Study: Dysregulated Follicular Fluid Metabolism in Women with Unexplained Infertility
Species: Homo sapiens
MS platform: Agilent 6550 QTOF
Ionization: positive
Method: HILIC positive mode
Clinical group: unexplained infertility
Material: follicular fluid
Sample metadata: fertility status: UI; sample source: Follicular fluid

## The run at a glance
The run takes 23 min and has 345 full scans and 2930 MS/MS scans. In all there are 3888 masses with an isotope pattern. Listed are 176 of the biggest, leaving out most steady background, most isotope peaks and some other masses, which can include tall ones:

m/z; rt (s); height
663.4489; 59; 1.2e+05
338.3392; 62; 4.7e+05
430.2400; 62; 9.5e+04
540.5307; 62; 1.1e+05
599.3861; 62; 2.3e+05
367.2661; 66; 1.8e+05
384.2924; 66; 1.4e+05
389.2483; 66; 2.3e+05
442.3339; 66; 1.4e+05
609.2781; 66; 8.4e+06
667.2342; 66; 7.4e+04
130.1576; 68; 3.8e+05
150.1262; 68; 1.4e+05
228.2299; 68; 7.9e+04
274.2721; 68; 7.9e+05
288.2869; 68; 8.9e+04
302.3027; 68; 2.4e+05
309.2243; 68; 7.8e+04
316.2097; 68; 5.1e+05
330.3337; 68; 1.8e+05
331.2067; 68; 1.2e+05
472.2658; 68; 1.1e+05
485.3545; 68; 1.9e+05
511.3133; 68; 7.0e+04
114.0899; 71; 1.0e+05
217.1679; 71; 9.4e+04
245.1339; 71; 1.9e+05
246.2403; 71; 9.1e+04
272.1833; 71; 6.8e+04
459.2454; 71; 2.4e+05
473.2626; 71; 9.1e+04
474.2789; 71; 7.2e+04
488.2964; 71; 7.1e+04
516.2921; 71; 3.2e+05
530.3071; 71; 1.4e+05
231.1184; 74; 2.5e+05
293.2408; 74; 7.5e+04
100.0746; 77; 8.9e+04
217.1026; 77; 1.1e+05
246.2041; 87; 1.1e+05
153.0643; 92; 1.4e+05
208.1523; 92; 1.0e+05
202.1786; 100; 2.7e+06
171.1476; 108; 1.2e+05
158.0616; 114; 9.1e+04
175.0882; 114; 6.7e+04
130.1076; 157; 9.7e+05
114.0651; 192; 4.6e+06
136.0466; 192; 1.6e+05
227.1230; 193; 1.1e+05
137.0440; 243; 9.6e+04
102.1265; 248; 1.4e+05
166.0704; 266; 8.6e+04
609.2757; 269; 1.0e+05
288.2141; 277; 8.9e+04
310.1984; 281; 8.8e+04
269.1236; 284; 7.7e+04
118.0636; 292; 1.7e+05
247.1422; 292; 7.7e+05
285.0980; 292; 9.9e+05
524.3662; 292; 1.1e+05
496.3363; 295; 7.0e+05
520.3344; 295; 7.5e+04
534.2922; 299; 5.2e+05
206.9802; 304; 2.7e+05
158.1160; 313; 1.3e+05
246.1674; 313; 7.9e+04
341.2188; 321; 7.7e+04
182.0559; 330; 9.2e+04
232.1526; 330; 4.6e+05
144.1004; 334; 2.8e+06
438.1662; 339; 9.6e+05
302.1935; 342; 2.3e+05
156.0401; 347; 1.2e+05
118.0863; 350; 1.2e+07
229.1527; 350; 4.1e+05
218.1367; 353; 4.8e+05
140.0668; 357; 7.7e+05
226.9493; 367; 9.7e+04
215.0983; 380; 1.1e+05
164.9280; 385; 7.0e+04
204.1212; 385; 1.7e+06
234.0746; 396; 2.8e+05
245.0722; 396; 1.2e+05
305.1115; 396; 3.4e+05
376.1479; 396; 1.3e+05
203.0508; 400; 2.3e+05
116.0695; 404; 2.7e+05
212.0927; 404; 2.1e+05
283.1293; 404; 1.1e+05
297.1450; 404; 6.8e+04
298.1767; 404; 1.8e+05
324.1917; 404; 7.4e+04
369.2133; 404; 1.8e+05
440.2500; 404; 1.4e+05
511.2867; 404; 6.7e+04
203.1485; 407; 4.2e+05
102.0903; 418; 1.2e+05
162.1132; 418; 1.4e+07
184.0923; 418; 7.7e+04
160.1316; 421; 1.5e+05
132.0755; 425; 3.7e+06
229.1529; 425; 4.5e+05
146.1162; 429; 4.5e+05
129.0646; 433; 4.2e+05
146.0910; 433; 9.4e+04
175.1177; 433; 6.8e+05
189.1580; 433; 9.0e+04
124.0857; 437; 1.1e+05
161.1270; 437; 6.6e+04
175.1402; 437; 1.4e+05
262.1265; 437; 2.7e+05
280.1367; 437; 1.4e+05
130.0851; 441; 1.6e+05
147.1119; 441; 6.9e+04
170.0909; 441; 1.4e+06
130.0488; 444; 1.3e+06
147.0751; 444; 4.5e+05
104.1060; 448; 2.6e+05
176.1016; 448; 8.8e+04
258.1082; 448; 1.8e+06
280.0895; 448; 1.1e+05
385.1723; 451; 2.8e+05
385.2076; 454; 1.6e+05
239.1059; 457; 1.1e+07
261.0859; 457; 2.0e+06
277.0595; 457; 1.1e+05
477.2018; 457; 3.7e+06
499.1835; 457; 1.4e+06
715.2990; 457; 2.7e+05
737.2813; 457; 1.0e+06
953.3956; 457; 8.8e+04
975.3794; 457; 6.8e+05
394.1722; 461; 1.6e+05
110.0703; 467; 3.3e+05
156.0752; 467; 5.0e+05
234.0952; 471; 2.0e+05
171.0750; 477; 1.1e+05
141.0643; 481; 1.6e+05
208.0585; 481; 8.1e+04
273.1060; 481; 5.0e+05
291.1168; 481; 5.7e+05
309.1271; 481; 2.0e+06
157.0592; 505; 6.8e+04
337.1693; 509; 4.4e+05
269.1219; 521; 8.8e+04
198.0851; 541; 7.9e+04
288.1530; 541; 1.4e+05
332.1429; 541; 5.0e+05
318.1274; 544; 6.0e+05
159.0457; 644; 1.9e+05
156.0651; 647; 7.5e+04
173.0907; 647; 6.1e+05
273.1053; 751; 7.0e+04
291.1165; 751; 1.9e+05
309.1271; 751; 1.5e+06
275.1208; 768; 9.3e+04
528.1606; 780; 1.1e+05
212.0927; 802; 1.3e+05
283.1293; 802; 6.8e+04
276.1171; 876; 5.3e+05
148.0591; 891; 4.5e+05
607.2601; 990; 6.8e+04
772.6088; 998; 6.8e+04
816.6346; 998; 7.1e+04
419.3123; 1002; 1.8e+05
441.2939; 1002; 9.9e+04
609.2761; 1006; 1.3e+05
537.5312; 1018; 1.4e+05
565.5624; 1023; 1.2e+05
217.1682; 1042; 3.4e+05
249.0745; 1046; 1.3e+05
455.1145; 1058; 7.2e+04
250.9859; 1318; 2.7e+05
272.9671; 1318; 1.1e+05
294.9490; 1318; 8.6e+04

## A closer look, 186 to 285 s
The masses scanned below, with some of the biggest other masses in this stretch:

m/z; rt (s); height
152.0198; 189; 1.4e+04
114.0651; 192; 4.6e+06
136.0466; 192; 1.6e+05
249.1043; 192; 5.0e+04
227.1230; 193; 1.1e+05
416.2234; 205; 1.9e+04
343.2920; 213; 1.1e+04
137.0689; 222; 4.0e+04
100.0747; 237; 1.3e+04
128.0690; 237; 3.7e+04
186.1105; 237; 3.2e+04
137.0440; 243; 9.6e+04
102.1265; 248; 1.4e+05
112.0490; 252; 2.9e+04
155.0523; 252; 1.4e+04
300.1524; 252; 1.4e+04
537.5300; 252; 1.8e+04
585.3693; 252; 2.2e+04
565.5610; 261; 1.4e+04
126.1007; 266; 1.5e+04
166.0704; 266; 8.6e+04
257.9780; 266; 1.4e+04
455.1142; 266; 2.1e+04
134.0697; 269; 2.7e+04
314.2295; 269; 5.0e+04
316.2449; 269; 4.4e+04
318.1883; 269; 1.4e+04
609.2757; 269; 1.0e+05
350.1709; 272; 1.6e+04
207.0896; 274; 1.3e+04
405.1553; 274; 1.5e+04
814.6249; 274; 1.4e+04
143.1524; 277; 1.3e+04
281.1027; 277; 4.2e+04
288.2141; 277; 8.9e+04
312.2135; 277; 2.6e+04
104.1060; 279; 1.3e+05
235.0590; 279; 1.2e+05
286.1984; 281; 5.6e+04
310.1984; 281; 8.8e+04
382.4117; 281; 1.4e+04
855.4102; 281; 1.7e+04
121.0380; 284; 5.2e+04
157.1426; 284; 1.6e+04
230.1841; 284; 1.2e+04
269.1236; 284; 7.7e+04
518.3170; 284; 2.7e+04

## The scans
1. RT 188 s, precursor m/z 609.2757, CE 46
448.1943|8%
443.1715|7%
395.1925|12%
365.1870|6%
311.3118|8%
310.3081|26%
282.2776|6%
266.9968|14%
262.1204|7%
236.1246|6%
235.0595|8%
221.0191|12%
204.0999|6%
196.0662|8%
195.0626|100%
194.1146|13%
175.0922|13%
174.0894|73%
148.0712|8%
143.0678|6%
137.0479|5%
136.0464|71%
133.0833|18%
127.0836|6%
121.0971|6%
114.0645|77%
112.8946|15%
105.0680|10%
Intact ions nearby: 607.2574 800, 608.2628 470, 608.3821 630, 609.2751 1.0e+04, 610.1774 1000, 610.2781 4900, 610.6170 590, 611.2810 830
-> [M+H]+ of C33H40N2O9: Reserpine, COC(=O)C1C2CC3c4[nH]c5cc(OC)ccc5c4CCN3CC2CC(OC(=O)c2cc(OC)c(OC)c(OC)c2)C1OC, or an isomer much like it. (p = 0.91).
Chance of each structure for C33H40N2O9 [M+H]+:
Reserpine, COC(=O)C1C2CC3c4[nH]c5cc(OC)ccc5c4CCN3CC2CC(OC(=O)c2cc(OC)c(OC)c(OC)c2)C1OC: 22%
Methoserpidine, COC(=O)C1C2CC3c4[nH]c5ccc(OC)cc5c4CCN3CC2CC(OC(=O)c2cc(OC)c(OC)c(OC)c2)C1OC: 12%
none of these: 66%
Peak formulas, by exact mass:
105.0680 C8H9+
121.0971 C4H13N2O2+
174.0894 C11H12NO+
195.0626 C10H11O4+
204.0999 C12H14NO2+
235.0595 C12H11O5+
262.1204 C18H16NO+
395.1925 C23H27N2O4+
448.1943 C23H30NO8+

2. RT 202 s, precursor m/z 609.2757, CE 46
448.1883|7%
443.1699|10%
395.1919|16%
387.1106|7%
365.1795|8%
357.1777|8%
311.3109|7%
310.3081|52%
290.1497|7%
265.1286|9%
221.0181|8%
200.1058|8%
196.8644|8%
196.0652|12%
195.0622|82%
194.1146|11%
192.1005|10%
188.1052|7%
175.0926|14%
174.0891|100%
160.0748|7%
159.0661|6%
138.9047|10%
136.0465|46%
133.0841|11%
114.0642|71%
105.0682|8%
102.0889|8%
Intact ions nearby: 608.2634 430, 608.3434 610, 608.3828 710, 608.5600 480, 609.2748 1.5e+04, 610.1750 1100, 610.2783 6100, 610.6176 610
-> [M+H]+ of C33H40N2O9: Reserpine, COC(=O)C1C2CC3c4[nH]c5cc(OC)ccc5c4CCN3CC2CC(OC(=O)c2cc(OC)c(OC)c(OC)c2)C1OC, or an isomer much like it.

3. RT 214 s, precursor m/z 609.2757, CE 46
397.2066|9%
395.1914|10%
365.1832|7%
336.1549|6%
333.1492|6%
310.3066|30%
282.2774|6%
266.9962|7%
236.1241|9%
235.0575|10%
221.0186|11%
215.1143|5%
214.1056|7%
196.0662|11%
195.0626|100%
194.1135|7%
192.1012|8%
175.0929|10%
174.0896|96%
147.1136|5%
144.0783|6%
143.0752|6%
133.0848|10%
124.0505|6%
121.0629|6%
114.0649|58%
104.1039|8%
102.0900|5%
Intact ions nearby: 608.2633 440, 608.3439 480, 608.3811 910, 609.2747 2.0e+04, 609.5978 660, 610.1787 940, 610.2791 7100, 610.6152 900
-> [M+H]+ of C33H40N2O9: Reserpine, COC(=O)C1C2CC3c4[nH]c5cc(OC)ccc5c4CCN3CC2CC(OC(=O)c2cc(OC)c(OC)c(OC)c2)C1OC, or an isomer much like it. (p = 0.94).
Chance of each structure for C33H40N2O9 [M+H]+:
Reserpine, COC(=O)C1C2CC3c4[nH]c5cc(OC)ccc5c4CCN3CC2CC(OC(=O)c2cc(OC)c(OC)c(OC)c2)C1OC: 36%
Methoserpidine, COC(=O)C1C2CC3c4[nH]c5ccc(OC)cc5c4CCN3CC2CC(OC(=O)c2cc(OC)c(OC)c(OC)c2)C1OC: 12%
none of these: 52%
Peak formulas, by exact mass:
102.0900 C5H12NO+
121.0629 C8H9O+
174.0896 C11H12NO+
192.1012 C11H14NO2+
195.0626 C10H11O4+
214.1056 C10H16NO4+
221.0186 C9H5N2O5+
235.0575 C12H11O5+
336.1549 C21H22NO3+
365.1832 C22H25N2O3+
395.1914 C23H27N2O4+

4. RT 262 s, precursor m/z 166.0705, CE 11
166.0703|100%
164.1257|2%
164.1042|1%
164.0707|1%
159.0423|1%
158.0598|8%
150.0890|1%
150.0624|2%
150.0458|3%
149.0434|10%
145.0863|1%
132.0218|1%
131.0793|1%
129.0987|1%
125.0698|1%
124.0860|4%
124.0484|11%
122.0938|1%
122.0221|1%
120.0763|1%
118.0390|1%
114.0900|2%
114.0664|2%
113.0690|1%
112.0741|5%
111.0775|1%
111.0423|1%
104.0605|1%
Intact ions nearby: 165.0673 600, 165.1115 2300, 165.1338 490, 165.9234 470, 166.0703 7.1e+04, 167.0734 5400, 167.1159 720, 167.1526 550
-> Best ion formula, uncertain: C6H8N5O+. A better scan would help confirm this.

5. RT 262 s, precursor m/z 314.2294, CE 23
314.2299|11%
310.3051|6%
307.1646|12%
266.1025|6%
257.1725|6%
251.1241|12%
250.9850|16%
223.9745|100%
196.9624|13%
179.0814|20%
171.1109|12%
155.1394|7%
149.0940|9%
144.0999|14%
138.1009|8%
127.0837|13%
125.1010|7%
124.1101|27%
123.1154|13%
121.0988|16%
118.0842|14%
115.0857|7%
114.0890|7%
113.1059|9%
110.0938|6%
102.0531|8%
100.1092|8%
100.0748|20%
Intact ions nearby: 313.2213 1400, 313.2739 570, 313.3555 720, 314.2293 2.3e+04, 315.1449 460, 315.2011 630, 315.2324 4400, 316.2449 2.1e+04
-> Small ions: 138.1009 C7H12N3+, 124.1101 C8H14N+, 123.1154 C9H15+, 113.1059 C6H13N2+. Formula: undetermined. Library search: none.

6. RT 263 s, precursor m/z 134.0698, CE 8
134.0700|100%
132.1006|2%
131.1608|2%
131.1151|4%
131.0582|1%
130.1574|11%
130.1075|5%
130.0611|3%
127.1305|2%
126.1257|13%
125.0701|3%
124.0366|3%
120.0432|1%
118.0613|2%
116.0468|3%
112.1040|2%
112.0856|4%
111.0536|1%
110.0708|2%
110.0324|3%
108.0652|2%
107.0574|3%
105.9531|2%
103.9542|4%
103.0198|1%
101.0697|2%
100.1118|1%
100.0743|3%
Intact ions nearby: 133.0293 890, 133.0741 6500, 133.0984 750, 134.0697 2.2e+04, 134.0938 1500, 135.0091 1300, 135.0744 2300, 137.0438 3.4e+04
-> Formula: undetermined. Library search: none.

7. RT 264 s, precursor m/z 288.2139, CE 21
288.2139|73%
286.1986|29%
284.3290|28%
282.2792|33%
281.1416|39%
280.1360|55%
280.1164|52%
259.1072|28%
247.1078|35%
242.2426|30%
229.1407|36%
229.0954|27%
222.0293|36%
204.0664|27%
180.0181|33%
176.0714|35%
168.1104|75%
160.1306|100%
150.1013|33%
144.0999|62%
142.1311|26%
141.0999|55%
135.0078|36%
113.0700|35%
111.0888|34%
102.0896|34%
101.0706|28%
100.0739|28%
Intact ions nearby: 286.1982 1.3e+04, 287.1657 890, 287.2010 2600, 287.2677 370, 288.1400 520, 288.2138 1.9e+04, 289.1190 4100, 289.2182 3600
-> Best ion formula, uncertain: C15H30NO4+. A better scan would help confirm this. Some main peaks are unassigned, so the spectrum may be mixed.

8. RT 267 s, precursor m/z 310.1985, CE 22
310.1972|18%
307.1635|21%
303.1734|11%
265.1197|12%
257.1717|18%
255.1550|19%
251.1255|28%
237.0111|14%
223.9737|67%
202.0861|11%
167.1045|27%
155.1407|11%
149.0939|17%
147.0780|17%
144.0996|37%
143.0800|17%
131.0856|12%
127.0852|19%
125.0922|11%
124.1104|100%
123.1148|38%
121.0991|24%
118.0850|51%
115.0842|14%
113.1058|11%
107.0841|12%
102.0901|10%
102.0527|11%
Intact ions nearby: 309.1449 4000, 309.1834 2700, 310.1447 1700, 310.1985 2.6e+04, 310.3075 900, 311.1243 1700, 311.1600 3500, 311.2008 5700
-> Best ion formula, uncertain: C15H29NNaO4+. This ion alone may not settle the call.

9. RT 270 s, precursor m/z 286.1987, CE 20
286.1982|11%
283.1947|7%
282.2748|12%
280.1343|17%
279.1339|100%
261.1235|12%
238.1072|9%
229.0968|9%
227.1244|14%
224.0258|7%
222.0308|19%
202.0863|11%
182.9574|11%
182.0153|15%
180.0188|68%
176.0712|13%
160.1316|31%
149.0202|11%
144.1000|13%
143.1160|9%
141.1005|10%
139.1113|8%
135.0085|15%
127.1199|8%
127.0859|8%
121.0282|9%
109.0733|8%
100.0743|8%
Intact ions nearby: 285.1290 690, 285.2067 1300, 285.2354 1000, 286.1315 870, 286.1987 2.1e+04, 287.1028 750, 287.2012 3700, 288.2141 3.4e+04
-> Neutral losses: C3H9N to 227.1244. Formula: undetermined. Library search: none.

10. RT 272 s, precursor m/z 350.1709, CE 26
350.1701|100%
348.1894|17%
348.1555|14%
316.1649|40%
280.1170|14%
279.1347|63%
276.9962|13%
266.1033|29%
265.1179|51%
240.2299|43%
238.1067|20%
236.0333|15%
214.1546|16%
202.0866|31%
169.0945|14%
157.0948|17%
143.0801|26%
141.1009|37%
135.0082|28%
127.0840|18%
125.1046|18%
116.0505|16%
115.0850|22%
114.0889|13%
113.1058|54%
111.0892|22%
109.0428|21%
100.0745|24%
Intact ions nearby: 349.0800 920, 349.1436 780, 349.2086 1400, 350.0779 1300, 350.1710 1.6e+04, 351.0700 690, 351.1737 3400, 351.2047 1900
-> Small ions: 143.0801 C6H11N2O2+, 115.0850 C5H11N2O+, 113.1058 C6H13N2+. Formula: undetermined. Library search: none.

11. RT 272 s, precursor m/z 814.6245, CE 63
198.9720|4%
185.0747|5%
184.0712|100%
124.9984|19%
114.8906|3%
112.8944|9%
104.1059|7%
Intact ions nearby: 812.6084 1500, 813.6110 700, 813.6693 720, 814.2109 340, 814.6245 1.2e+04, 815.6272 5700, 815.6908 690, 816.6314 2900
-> Level 3: PC 38:2 | C46H88NO8P | [M+H]+.
Peak formulas, by exact mass:
104.1059 C5H14NO+
124.9984 C2H6O4P+
184.0712 C5H15NO4P+

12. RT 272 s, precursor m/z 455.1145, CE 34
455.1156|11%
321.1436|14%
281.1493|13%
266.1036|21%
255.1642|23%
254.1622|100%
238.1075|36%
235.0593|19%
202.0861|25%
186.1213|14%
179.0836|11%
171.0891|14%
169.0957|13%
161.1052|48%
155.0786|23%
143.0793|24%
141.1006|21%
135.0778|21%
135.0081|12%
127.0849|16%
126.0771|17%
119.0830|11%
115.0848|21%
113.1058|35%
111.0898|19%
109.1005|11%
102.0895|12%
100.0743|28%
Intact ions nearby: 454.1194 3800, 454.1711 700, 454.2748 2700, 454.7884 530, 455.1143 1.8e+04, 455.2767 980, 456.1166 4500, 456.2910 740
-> Small ions: 161.1052 C10H13N2+, 115.0848 C5H11N2O+, 113.1058 C6H13N2+, 111.0898 C6H11N2+, 109.1005 C8H13+. Formula: undetermined. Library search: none.

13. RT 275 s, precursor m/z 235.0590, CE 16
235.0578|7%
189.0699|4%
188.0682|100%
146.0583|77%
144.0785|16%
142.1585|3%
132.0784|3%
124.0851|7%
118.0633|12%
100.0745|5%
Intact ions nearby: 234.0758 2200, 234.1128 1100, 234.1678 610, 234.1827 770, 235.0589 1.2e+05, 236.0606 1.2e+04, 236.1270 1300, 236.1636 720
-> Small ions: 124.0851 C6H10N3+. Formula: undetermined. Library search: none.

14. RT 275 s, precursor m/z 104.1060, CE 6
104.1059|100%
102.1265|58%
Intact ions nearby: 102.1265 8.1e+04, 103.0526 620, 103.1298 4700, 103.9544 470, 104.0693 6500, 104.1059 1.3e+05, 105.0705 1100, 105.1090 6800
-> Ion formula C5H14NO+; adduct and structure open. May be an in-source fragment.

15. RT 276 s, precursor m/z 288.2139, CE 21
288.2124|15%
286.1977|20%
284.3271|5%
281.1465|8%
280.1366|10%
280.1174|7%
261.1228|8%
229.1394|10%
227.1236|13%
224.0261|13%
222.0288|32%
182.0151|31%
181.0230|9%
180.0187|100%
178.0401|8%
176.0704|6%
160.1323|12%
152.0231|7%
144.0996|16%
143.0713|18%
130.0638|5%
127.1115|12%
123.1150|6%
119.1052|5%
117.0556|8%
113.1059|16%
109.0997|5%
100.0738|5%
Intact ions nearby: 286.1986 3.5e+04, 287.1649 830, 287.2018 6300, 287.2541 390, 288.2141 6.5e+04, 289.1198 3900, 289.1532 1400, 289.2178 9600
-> Best ion formula, uncertain: C15H30NO4+. A better scan would help confirm this. Some main peaks are unassigned, so the spectrum may be mixed.

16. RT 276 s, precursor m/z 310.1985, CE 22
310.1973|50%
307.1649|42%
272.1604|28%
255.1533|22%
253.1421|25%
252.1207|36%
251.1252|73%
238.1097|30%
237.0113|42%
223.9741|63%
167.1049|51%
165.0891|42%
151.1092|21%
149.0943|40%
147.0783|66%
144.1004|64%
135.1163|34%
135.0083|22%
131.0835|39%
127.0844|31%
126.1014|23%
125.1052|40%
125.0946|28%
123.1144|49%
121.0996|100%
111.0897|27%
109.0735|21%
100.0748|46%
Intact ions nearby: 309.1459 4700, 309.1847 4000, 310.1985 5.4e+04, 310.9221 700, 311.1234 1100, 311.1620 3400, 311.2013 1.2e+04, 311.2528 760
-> Best ion formula, uncertain: C17H28NO4+.

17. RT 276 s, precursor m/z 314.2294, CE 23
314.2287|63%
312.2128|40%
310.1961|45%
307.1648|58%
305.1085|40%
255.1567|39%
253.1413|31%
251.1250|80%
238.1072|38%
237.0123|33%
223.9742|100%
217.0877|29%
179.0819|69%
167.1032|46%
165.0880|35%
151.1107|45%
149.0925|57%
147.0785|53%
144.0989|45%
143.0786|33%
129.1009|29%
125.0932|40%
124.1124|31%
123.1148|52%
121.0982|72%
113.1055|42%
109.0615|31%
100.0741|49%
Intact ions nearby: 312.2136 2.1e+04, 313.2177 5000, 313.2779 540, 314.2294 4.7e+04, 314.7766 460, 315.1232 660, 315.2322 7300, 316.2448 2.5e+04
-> Neutral losses: C3H9N to 255.1567. Small ions: 113.1055 C6H13N2+. Formula: undetermined. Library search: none.

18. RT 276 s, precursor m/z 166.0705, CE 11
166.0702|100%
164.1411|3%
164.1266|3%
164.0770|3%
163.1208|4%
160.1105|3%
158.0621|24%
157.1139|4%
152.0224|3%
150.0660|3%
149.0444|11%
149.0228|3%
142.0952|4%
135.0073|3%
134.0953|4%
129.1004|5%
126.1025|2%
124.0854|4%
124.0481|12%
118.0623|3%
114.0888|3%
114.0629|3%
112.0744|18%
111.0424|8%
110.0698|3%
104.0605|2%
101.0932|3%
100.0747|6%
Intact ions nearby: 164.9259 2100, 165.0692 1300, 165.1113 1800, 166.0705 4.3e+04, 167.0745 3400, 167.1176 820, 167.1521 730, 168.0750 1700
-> Neutral losses: NH3 to 149.0444. Small ions: 110.0698 C5H8N3+. Formula: undetermined. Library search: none.

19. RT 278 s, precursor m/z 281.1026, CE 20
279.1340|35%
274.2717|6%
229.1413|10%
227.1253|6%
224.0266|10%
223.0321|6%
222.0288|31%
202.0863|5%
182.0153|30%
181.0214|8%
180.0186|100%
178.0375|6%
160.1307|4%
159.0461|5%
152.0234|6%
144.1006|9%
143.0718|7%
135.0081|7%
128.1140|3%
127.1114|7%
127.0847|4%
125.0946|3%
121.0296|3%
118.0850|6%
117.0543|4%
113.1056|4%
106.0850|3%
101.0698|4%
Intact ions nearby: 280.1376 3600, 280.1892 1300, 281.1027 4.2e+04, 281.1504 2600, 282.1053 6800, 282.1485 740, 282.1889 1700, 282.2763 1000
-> Best ion formula, uncertain: C14H18ClN2O2+. (p = 0.59).
Peak formulas, by exact mass:
101.0698 C4H9N2O+
113.1056 C6H13N2+
118.0850 C5H12NO2+
127.0847 C6H11N2O+
127.1114 C8H15O+
144.1006 C7H14NO2+
180.0186 C9H7ClNO+
222.0288 C11H9ClNO2+

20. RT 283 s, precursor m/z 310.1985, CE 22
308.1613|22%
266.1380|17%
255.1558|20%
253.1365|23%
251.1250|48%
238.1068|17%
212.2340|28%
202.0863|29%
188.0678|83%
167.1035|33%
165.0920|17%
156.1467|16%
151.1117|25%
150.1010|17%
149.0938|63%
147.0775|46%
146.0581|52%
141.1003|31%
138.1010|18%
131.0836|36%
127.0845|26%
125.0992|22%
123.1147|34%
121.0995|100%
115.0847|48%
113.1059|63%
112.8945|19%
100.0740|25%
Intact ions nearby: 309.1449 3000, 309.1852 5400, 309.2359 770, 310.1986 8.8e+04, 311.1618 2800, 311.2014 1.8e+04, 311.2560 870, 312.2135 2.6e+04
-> Best ion formula, uncertain: C17H28NO4+. Some main peaks are unassigned, so the spectrum may be mixed.

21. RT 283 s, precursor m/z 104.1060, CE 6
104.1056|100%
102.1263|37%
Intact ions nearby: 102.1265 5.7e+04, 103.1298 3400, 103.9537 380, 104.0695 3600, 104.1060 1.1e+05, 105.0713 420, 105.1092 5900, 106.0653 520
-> Ion formula C5H14NO+; adduct and structure open. May be an in-source fragment.

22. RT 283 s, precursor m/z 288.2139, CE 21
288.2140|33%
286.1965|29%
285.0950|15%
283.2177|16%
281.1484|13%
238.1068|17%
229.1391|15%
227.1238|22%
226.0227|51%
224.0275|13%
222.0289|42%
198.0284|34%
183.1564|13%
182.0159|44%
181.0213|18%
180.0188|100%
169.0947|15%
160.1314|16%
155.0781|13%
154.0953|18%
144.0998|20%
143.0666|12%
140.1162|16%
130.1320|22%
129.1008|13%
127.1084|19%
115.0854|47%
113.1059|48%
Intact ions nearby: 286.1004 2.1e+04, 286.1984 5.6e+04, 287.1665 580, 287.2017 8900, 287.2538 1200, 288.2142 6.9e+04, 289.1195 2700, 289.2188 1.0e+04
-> Best ion formula, uncertain: C15H30NO4+. A better scan would help confirm this. Some main peaks are unassigned, so the spectrum may be mixed.

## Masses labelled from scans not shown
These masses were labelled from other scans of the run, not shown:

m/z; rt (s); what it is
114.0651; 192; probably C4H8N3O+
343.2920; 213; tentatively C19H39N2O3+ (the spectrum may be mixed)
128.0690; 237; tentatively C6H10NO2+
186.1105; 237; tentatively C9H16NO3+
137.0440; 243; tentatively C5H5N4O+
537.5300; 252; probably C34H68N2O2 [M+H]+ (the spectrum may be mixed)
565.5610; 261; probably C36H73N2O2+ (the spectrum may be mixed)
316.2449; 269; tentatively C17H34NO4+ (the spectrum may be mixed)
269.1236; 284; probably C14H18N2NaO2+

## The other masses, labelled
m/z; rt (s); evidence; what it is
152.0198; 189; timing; probably [M+K]+ of the molecule that gives 114.0651 (C4H7N3O)
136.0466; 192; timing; probably [M+Na]+ of the molecule that gives 114.0651 (C4H7N3O)
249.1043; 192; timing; probably [2M+Na]+ of the molecule that gives 114.0651 (C4H7N3O)
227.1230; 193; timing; probably [2M+H]+ of the molecule that gives 114.0651 (C4H7N3O)
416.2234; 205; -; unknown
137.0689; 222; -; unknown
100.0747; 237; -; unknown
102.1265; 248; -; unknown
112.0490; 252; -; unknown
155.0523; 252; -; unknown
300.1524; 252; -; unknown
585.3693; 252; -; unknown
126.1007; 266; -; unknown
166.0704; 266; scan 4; tentatively C6H8N5O+
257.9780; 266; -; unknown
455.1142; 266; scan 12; unknown
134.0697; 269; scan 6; unknown
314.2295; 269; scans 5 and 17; unknown
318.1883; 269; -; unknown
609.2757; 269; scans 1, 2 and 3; Reserpine or an isomer, C33H40N2O9 [M+H]+, often an added standard
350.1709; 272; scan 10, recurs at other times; unknown (perhaps background, or a peak's tail)
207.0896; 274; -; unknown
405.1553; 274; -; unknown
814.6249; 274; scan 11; PC 38:2, C46H88NO8P [M+H]+
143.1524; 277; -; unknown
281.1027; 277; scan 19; tentatively C14H18ClN2O2+
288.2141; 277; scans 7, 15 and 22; tentatively C15H30NO4+ (the spectrum may be mixed)
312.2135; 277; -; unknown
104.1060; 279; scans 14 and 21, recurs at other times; probably C5H14NO+ (perhaps background, or a peak's tail)
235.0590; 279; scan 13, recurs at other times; unknown (perhaps background, or a peak's tail)
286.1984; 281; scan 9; unknown
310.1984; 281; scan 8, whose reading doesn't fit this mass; unknown
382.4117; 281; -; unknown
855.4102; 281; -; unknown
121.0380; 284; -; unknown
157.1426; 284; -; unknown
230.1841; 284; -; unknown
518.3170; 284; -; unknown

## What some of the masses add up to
- At 192 s, 5 masses probably come from one molecule, C4H7N3O: 114.0651 [M+H]+, 136.0466 [M+Na]+, 152.0198 [M+K]+, 227.1230 [2M+H]+ and 249.1043 [2M+Na]+.